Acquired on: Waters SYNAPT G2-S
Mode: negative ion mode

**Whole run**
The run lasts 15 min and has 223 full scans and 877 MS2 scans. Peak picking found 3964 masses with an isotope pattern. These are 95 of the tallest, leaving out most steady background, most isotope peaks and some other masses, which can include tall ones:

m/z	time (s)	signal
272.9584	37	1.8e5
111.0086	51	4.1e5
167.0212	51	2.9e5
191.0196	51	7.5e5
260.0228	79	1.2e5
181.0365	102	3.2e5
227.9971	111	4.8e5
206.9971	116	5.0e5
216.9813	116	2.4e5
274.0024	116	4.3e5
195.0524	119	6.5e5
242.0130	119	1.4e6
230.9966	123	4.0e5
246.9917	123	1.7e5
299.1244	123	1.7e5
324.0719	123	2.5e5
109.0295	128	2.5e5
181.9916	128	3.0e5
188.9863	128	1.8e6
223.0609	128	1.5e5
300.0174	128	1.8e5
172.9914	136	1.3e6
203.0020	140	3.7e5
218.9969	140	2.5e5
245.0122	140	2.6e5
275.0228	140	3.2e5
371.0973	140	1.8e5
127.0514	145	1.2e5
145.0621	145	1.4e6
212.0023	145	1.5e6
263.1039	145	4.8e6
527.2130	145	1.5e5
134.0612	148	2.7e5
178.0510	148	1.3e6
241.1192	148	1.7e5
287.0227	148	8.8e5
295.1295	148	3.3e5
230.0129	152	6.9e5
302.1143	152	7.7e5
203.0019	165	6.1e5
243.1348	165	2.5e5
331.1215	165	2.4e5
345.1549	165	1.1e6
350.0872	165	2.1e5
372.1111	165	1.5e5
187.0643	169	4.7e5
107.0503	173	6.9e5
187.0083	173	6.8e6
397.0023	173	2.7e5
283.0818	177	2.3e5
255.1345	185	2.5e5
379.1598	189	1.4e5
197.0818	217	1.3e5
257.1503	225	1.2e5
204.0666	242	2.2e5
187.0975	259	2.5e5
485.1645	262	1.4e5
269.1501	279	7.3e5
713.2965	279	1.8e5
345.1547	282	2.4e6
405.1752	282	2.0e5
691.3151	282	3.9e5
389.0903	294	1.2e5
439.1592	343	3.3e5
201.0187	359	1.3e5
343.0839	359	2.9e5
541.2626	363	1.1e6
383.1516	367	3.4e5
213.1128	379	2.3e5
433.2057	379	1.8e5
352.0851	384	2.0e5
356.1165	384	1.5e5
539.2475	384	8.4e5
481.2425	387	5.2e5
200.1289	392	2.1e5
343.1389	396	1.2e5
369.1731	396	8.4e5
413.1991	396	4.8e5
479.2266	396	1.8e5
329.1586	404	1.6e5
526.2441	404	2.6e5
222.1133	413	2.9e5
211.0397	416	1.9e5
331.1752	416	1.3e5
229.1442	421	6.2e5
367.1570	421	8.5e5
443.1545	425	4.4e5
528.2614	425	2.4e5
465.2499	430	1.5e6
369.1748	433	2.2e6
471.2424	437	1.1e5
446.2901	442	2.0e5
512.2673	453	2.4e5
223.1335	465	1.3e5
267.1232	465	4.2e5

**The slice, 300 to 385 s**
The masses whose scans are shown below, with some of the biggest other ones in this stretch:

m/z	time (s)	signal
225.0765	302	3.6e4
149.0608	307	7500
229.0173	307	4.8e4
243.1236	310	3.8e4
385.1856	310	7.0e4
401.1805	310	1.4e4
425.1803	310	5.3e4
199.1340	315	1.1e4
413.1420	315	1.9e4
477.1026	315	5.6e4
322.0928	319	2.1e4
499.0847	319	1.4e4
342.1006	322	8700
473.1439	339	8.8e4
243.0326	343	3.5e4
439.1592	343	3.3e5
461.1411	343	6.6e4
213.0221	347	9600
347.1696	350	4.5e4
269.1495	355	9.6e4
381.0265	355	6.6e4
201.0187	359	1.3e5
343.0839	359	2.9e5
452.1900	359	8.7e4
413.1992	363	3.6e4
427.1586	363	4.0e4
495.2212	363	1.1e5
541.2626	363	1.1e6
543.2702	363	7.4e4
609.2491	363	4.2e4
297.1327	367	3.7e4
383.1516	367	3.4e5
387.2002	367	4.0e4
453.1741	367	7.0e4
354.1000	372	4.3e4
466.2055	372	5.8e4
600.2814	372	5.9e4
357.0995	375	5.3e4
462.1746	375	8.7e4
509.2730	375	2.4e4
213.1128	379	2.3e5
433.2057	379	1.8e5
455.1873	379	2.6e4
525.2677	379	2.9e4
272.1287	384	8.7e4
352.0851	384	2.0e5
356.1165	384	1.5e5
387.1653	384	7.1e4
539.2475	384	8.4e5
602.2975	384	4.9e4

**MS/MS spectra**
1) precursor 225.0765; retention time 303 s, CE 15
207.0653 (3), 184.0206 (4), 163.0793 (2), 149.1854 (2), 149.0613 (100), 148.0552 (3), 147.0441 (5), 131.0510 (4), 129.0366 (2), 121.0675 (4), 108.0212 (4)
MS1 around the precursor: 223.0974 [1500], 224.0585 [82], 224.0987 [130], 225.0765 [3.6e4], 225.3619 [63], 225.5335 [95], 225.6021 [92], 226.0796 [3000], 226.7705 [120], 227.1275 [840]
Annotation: The ion is C11H13O5-.
Annotated peaks:
- m/z 149.0613 C9H9O2-
- m/z 147.0441 C9H7O2-

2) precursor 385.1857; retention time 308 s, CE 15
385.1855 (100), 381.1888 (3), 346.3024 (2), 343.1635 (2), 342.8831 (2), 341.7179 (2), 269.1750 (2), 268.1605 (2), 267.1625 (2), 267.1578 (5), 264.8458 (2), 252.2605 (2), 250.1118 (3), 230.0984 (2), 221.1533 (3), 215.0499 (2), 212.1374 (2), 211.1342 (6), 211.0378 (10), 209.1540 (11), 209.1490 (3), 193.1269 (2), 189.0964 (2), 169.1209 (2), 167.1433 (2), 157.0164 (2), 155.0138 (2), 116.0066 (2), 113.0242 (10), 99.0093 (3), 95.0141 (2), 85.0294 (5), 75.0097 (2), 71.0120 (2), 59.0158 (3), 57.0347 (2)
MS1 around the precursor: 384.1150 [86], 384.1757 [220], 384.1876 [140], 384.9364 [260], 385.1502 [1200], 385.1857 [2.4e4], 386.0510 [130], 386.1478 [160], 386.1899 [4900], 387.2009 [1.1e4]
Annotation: Ion formula probably C19H29O8-.

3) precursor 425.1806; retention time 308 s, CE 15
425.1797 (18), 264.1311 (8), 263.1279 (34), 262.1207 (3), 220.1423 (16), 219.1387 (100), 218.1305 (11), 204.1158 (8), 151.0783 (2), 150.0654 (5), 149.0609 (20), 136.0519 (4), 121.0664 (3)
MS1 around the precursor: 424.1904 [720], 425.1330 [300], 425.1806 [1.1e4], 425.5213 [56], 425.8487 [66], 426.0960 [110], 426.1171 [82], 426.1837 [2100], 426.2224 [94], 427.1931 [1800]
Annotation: Likely formula C21H30O9 ([M-H]-, ion C21H29O9-).
Annotated peaks:
- m/z 425.1797 C21H29O9- precursor
- m/z 263.1279 C15H19O4-
- m/z 219.1387 C14H19O2-
- m/z 149.0609 C9H9O2-
Possible structures for C21H30O9 [M-H]- (probability):
- gamma-CEHC Glc, Cc1c(OC2OC(CO)C(O)C(O)C2O)cc2c(c1C)OC(C)(CCC(=O)O)CC2 (44%)
- something else (56%)

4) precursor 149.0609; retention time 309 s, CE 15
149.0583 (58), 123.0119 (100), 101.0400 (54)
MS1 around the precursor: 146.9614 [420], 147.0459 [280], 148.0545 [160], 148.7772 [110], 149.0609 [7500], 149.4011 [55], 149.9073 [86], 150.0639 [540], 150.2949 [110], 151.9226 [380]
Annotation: Elutes with scan 3, which has this ion among its fragments, so it may be a piece broken off in the ion source. Without that clue: Ion formula probably C9H9O2-. Possibly formed in the source.

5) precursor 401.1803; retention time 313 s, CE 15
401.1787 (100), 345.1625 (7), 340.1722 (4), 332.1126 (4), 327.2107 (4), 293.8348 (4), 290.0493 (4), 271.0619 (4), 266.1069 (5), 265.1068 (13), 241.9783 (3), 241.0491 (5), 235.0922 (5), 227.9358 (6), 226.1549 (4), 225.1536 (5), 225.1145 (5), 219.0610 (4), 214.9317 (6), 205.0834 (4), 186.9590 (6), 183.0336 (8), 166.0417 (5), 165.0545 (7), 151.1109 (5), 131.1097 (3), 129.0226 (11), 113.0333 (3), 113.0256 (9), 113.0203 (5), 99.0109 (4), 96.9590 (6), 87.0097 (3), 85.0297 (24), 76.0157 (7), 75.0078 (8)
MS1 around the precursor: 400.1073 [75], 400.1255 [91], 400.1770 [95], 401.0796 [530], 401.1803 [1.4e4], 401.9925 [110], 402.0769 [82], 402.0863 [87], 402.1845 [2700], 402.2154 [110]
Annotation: No formula scored well. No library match.

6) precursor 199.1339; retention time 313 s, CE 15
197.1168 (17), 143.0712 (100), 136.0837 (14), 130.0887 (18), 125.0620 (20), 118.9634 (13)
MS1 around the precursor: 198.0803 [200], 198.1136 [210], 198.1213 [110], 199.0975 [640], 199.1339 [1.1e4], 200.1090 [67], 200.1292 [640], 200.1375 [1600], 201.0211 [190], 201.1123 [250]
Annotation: Likely formula C11H20O3 ([M-H]-, ion C11H19O3-).
Annotated peaks:
- m/z 143.0712 C7H11O3-
- m/z 125.0620 C7H9O2-

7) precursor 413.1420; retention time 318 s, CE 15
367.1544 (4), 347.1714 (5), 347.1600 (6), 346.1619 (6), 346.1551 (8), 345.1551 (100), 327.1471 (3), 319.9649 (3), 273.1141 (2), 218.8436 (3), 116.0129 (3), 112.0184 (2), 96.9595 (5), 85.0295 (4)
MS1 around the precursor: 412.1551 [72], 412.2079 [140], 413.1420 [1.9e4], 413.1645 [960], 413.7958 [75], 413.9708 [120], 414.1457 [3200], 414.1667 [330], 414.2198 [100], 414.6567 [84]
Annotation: Ion formula probably C17H26NaO10-. Another ion of the same compound would help confirm this.

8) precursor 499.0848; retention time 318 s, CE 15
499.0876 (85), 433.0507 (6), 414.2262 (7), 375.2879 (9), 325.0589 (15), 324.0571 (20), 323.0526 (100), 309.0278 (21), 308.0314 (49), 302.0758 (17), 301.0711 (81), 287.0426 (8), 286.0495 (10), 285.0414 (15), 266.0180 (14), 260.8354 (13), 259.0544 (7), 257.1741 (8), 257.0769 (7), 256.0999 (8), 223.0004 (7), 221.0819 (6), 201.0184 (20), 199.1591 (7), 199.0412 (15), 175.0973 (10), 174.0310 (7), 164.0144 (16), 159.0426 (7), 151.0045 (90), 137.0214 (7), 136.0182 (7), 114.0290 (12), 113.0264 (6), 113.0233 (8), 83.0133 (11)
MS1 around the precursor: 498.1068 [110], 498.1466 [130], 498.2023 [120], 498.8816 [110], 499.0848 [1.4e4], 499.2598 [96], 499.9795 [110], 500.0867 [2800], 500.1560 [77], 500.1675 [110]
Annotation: Likely formula C22H22O12 ([M+Na-2H]-, ion C22H20NaO12-). Another ion of the same compound would help confirm this.
Annotated peaks:
- m/z 499.0876 C22H20NaO12- precursor
- m/z 323.0526 C16H12NaO6-
- m/z 309.0278 C13H9O9-
- m/z 287.0426 C11H11O9-
- m/z 285.0414 C15H9O6-
- m/z 221.0819 C12H13O4-
- m/z 199.0412 C12H7O3-
- m/z 159.0426 C8H8NaO2-
- m/z 137.0214 C5H6NaO3-
- m/z 83.0133 C4H3O2-

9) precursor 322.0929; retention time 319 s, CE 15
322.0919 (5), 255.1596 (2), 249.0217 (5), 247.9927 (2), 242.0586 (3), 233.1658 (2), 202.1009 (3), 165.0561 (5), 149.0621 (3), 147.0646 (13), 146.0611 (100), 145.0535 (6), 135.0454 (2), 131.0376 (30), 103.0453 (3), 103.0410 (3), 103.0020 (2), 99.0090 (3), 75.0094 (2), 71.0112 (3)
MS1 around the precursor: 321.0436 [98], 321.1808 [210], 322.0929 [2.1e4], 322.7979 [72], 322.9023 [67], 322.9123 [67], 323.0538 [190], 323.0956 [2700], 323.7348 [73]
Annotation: Likely formula C15H17NO7 ([M-H]-, ion C15H16NO7-).
Annotated peaks:
- m/z 322.0919 C15H16NO7- precursor
- m/z 165.0561 C9H9O3-
- m/z 146.0611 C9H8NO-

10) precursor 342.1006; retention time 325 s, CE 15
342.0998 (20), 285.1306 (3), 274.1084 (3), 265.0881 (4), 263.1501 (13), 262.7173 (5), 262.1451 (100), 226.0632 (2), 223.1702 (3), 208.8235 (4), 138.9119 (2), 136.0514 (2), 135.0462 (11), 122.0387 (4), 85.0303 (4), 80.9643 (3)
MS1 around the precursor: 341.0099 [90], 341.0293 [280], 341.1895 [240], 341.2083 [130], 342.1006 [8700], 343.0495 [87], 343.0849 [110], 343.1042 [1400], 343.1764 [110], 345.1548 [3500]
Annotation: Ion formula probably C15H20NO6S-.
Annotated peaks:
- m/z 342.0998 C15H20NO6S- precursor
- m/z 262.1451 C15H20NO3-
- m/z 135.0462 C8H7O2-
- m/z 85.0303 C4H5O2-
Possible structures for C15H21NO6S [M-H]- (probability):
- O=C(CCCCc1ccc(O)c(OS(=O)(=O)O)c1)N1CCCC1 (in silico) (14%)
- something else (86%)

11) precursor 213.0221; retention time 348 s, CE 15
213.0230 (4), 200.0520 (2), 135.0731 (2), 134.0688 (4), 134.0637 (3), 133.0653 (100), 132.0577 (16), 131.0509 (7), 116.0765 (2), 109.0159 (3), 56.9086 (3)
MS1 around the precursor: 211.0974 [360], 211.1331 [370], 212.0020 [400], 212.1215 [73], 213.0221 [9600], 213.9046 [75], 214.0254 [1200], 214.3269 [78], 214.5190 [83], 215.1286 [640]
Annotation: Likely formula C9H10O4S ([M-H]-, ion C9H9O4S-). Class: Organic sulfuric acids and derivatives.
Annotated peaks:
- m/z 213.0230 C9H9O4S- precursor
- m/z 133.0653 C9H9O-
- m/z 131.0509 C9H7O-
Possible structures for C9H10O4S [M-H]- (probability):
- (4-prop-1-enylphenyl) hydrogen sulfate, CC=Cc1ccc(OS(=O)(=O)O)cc1 (in silico) (7%)
- (3-prop-2-enylphenyl) hydrogen sulfate, C=CCc1cccc(OS(=O)(=O)O)c1 (4%)
- something else (89%)

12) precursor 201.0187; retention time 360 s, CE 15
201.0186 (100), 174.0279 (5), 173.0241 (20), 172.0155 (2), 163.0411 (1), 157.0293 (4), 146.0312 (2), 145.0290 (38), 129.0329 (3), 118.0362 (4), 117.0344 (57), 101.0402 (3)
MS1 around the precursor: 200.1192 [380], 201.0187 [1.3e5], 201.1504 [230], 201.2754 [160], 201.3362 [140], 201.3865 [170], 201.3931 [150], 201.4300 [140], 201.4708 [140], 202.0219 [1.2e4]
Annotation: Likely formula C11H6O4 ([M-H]-, ion C11H5O4-). Class: Coumarins and derivatives.
Annotated peaks:
- m/z 201.0186 C11H5O4- precursor
- m/z 145.0290 C9H5O2-
- m/z 117.0344 C8H5O-
- m/z 101.0402 C8H5-
Possible structures for C11H6O4 [M-H]- (probability):
- Xanthotoxol, O=c1ccc2cc3ccoc3c(O)c2o1 (14%)
- Bergaptol, O=c1ccc2c(O)c3ccoc3cc2o1 (7%)
- Heratomol, O=c1ccc2cc(O)c3occc3c2o1 (5%)
- 6-hydroxyfuro[3,2-g]chromen-7-one, O=c1oc2cc3occc3cc2cc1O (in silico) (4%)
- something else (70%)

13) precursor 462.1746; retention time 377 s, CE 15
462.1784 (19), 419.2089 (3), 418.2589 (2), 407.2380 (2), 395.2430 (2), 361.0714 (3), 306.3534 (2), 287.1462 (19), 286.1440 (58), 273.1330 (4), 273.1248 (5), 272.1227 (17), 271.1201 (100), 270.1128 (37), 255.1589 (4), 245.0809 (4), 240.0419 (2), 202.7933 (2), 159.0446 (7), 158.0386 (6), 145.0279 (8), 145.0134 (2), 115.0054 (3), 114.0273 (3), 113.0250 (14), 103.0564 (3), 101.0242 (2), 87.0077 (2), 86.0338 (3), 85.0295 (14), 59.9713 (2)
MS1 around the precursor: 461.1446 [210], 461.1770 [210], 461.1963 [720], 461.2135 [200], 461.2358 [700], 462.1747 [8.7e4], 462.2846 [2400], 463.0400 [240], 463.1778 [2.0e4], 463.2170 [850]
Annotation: Ion formula probably C23H28NO9-.
Annotated peaks:
- m/z 462.1784 C23H28NO9- precursor
- m/z 286.1440 C17H20NO3-
- m/z 271.1201 C13H19O6-
- m/z 270.1128 C16H16NO3-
- m/z 159.0446 C10H7O2-
- m/z 113.0250 C5H5O3-
- m/z 85.0295 C4H5O2-

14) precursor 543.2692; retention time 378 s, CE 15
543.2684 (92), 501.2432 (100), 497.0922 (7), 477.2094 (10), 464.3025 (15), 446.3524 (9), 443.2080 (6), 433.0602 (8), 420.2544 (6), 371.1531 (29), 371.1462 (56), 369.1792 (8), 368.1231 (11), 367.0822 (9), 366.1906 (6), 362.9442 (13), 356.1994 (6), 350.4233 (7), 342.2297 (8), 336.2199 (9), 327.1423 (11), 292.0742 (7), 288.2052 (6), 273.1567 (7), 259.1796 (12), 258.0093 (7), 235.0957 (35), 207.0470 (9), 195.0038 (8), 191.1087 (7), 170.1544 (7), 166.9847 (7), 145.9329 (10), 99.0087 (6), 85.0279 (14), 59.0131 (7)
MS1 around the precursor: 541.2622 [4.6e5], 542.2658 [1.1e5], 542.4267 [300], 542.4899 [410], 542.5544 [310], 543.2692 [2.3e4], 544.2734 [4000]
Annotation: No formula scored well. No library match.

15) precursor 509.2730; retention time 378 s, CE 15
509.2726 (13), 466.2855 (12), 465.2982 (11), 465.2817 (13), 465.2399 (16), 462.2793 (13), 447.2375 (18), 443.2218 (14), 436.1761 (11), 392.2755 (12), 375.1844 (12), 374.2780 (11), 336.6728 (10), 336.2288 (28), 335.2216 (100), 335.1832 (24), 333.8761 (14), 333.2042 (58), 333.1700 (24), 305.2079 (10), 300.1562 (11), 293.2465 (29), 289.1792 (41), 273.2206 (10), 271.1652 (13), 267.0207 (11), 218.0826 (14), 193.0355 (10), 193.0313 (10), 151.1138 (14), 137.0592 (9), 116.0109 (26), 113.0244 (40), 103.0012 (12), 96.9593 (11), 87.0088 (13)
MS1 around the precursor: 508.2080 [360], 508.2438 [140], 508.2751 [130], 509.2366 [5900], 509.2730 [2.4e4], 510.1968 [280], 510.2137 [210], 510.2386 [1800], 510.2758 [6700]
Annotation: Ion formula probably C27H41O9-. This scan alone may not settle the call.
Annotated peaks:
- m/z 509.2726 C27H41O9- precursor
- m/z 447.2375 C25H35O7-
- m/z 375.1844 C21H27O6-
- m/z 335.2216 C20H31O4-
- m/z 333.1700 C19H25O5-
- m/z 293.2465 C19H33O2-
- m/z 289.1792 C18H25O3-
- m/z 273.2206 C19H29O-
- m/z 193.0355 C6H9O7-
- m/z 151.1138 C10H15O-
- m/z 113.0244 C5H5O3-
- m/z 87.0088 C3H3O3-
Possible structures for C27H42O9 [M-H]- (probability):
- CC12CCC(O)CC1CCC1C2CCC2(C)C(C(=O)COC3OC(C(=O)O)C(O)C(O)C3O)CCC12 (16%)
- something else (84%)

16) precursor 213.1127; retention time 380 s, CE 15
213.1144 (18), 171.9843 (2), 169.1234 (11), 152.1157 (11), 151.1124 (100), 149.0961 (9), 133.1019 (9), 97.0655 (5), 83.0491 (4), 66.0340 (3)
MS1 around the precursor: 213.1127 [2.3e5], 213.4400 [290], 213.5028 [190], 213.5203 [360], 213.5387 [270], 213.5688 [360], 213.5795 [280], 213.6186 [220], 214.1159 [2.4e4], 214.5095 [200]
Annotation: Likely formula C11H18O4 ([M-H]-, ion C11H17O4-).
Annotated peaks:
- m/z 213.1144 C11H17O4- precursor
- m/z 169.1234 C10H17O2-
- m/z 151.1124 C10H15O-
- m/z 149.0961 C10H13O-
- m/z 133.1019 C10H13-
- m/z 97.0655 C6H9O-

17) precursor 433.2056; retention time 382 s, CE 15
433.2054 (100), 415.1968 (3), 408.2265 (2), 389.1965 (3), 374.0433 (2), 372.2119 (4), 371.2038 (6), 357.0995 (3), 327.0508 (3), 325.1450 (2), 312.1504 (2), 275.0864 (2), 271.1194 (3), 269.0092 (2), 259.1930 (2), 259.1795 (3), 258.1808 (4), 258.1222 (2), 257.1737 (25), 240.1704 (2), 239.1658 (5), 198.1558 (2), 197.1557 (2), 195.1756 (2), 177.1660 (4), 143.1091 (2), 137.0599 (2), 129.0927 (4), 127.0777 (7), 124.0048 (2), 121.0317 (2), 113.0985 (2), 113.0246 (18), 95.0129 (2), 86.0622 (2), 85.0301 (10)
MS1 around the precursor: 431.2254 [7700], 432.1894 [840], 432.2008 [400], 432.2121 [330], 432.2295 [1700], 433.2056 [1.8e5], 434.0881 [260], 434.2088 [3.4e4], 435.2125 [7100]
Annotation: Likely formula C20H34O10 ([M-H]-, ion C20H33O10-). This scan alone may not settle the call.
Annotated peaks:
- m/z 433.2054 C20H33O10- precursor
- m/z 415.1968 C20H31O9-
- m/z 271.1194 C13H19O6-
- m/z 259.1930 C14H27O4-
- m/z 257.1737 C14H25O4-
- m/z 239.1658 C14H23O3-
- m/z 197.1557 C12H21O2-
- m/z 195.1756 C13H23O-
- m/z 177.1660 C13H21-
- m/z 143.1091 C8H15O2-
- m/z 137.0599 C8H9O2-
- m/z 129.0927 C7H13O2-
- m/z 127.0777 C7H11O2-
- m/z 113.0985 C7H13O-
- m/z 113.0246 C5H5O3-
- m/z 95.0129 C5H3O2-
- m/z 85.0301 C4H5O2-

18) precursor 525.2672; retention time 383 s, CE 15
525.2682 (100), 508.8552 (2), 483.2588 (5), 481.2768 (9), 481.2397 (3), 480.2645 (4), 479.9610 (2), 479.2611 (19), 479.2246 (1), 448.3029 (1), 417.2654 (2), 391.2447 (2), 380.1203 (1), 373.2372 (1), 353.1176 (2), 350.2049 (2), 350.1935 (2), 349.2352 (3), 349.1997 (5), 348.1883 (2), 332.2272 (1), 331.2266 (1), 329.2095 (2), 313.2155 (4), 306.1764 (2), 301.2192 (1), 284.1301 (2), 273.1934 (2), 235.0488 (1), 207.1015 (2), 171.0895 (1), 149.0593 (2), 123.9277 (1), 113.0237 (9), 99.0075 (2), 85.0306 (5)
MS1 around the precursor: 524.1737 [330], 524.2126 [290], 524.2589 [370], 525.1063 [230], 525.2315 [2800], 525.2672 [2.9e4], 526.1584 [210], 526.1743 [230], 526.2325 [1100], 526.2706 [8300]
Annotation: Ion formula probably C27H41O10-. This scan alone may not settle the call.
Annotated peaks:
- m/z 525.2682 C27H41O10- precursor
- m/z 483.2588 C25H39O9-
- m/z 481.2768 C26H41O8-
- m/z 479.2611 C26H39O8-
- m/z 417.2654 C25H37O5-
- m/z 373.2372 C23H33O4-
- m/z 349.1997 C20H29O5-
- m/z 331.2266 C21H31O3-
- m/z 329.2095 C21H29O3-
- m/z 313.2155 C21H29O2-
- m/z 301.2192 C20H29O2-
- m/z 207.1015 C12H15O3-
- m/z 113.0237 C5H5O3-
- m/z 99.0075 C4H3O3-
- m/z 85.0306 C4H5O2-

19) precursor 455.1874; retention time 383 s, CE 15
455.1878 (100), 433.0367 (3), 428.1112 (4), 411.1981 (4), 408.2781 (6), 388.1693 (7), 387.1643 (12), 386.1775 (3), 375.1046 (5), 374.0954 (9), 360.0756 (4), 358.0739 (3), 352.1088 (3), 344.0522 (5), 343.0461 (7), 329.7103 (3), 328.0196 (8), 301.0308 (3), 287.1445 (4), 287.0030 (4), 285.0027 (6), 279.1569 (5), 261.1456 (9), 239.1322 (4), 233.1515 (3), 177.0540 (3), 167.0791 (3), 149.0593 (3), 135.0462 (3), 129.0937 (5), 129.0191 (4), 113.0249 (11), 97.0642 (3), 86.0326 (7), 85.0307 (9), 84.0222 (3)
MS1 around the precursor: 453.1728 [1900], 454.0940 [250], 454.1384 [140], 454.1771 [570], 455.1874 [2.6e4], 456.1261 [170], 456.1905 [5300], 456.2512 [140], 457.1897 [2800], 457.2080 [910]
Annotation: Elutes with scan 17, and together they fit one molecule, C20H34O10, as [M-H]- there and [M+Na-2H]- here. So this ion is probably C20H32NaO10-.

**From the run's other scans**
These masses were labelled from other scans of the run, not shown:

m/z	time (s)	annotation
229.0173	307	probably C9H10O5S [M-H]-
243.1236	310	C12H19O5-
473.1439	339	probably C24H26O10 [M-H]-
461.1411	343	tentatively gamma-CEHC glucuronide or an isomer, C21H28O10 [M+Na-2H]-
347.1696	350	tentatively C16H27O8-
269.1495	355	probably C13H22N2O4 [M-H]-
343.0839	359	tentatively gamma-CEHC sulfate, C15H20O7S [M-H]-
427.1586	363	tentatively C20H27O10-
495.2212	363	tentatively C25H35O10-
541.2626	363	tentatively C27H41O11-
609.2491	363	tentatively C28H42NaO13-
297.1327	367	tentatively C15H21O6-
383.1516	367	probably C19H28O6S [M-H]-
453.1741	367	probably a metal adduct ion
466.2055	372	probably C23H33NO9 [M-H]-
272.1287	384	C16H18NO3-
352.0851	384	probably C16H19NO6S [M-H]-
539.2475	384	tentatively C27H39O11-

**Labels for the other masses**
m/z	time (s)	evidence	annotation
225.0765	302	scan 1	C11H13O5-
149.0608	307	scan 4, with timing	C9H9O2-, probably an in-source fragment of the molecule that gives 425.1803 (C21H30O9)
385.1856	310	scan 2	tentatively C19H29O8-
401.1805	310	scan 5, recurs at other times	no label (perhaps background, or a peak's tail)
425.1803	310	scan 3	probably C21H30O9 [M-H]-
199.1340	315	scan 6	probably C11H20O3 [M-H]-
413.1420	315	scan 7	tentatively C17H26NaO10-
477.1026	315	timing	probably [M-H]- of the molecule that gives 499.0847 (C22H22O12)
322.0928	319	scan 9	probably C15H17NO7 [M-H]-
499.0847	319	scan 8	probably C22H22O12 [M+Na-2H]-
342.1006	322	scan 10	tentatively C15H20NO6S-
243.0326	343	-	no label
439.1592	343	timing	probably [M-H]- of the molecule that gives 461.1411 (tentatively gamma-CEHC glucuronide or an isomer)
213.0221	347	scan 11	probably C9H10O4S [M-H]-
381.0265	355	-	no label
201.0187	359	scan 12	probably C11H6O4 [M-H]-
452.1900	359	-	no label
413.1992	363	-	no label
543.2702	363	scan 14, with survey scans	probably an isotope peak of 541.2626
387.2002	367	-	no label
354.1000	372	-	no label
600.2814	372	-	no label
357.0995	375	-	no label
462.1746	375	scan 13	tentatively C23H28NO9-
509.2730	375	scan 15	tentatively C27H41O9-
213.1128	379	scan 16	probably C11H18O4 [M-H]-
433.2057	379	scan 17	probably C20H34O10 [M-H]-
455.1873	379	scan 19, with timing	probably [M+Na-2H]- of the molecule that gives 433.2057 (C20H34O10)
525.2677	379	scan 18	tentatively C27H41O10-
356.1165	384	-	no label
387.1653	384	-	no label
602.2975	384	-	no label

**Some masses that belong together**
- At 310 s, 2 masses probably come from one molecule, C21H30O9: 425.1803 [M-H]- and 149.0608 fragment.
- At 319 s, 2 masses probably come from one molecule, C22H22O12: 499.0847 [M+Na-2H]- and 477.1026 [M-H]-.
- At 343 s, 2 masses probably come from one molecule, tentatively gamma-CEHC glucuronide or an isomer (C21H28O10): 461.1411 [M+Na-2H]- and 439.1592 [M-H]-.
- At 379 s, 2 masses probably come from one molecule, C20H34O10: 433.2057 [M-H]- and 455.1873 [M+Na-2H]-.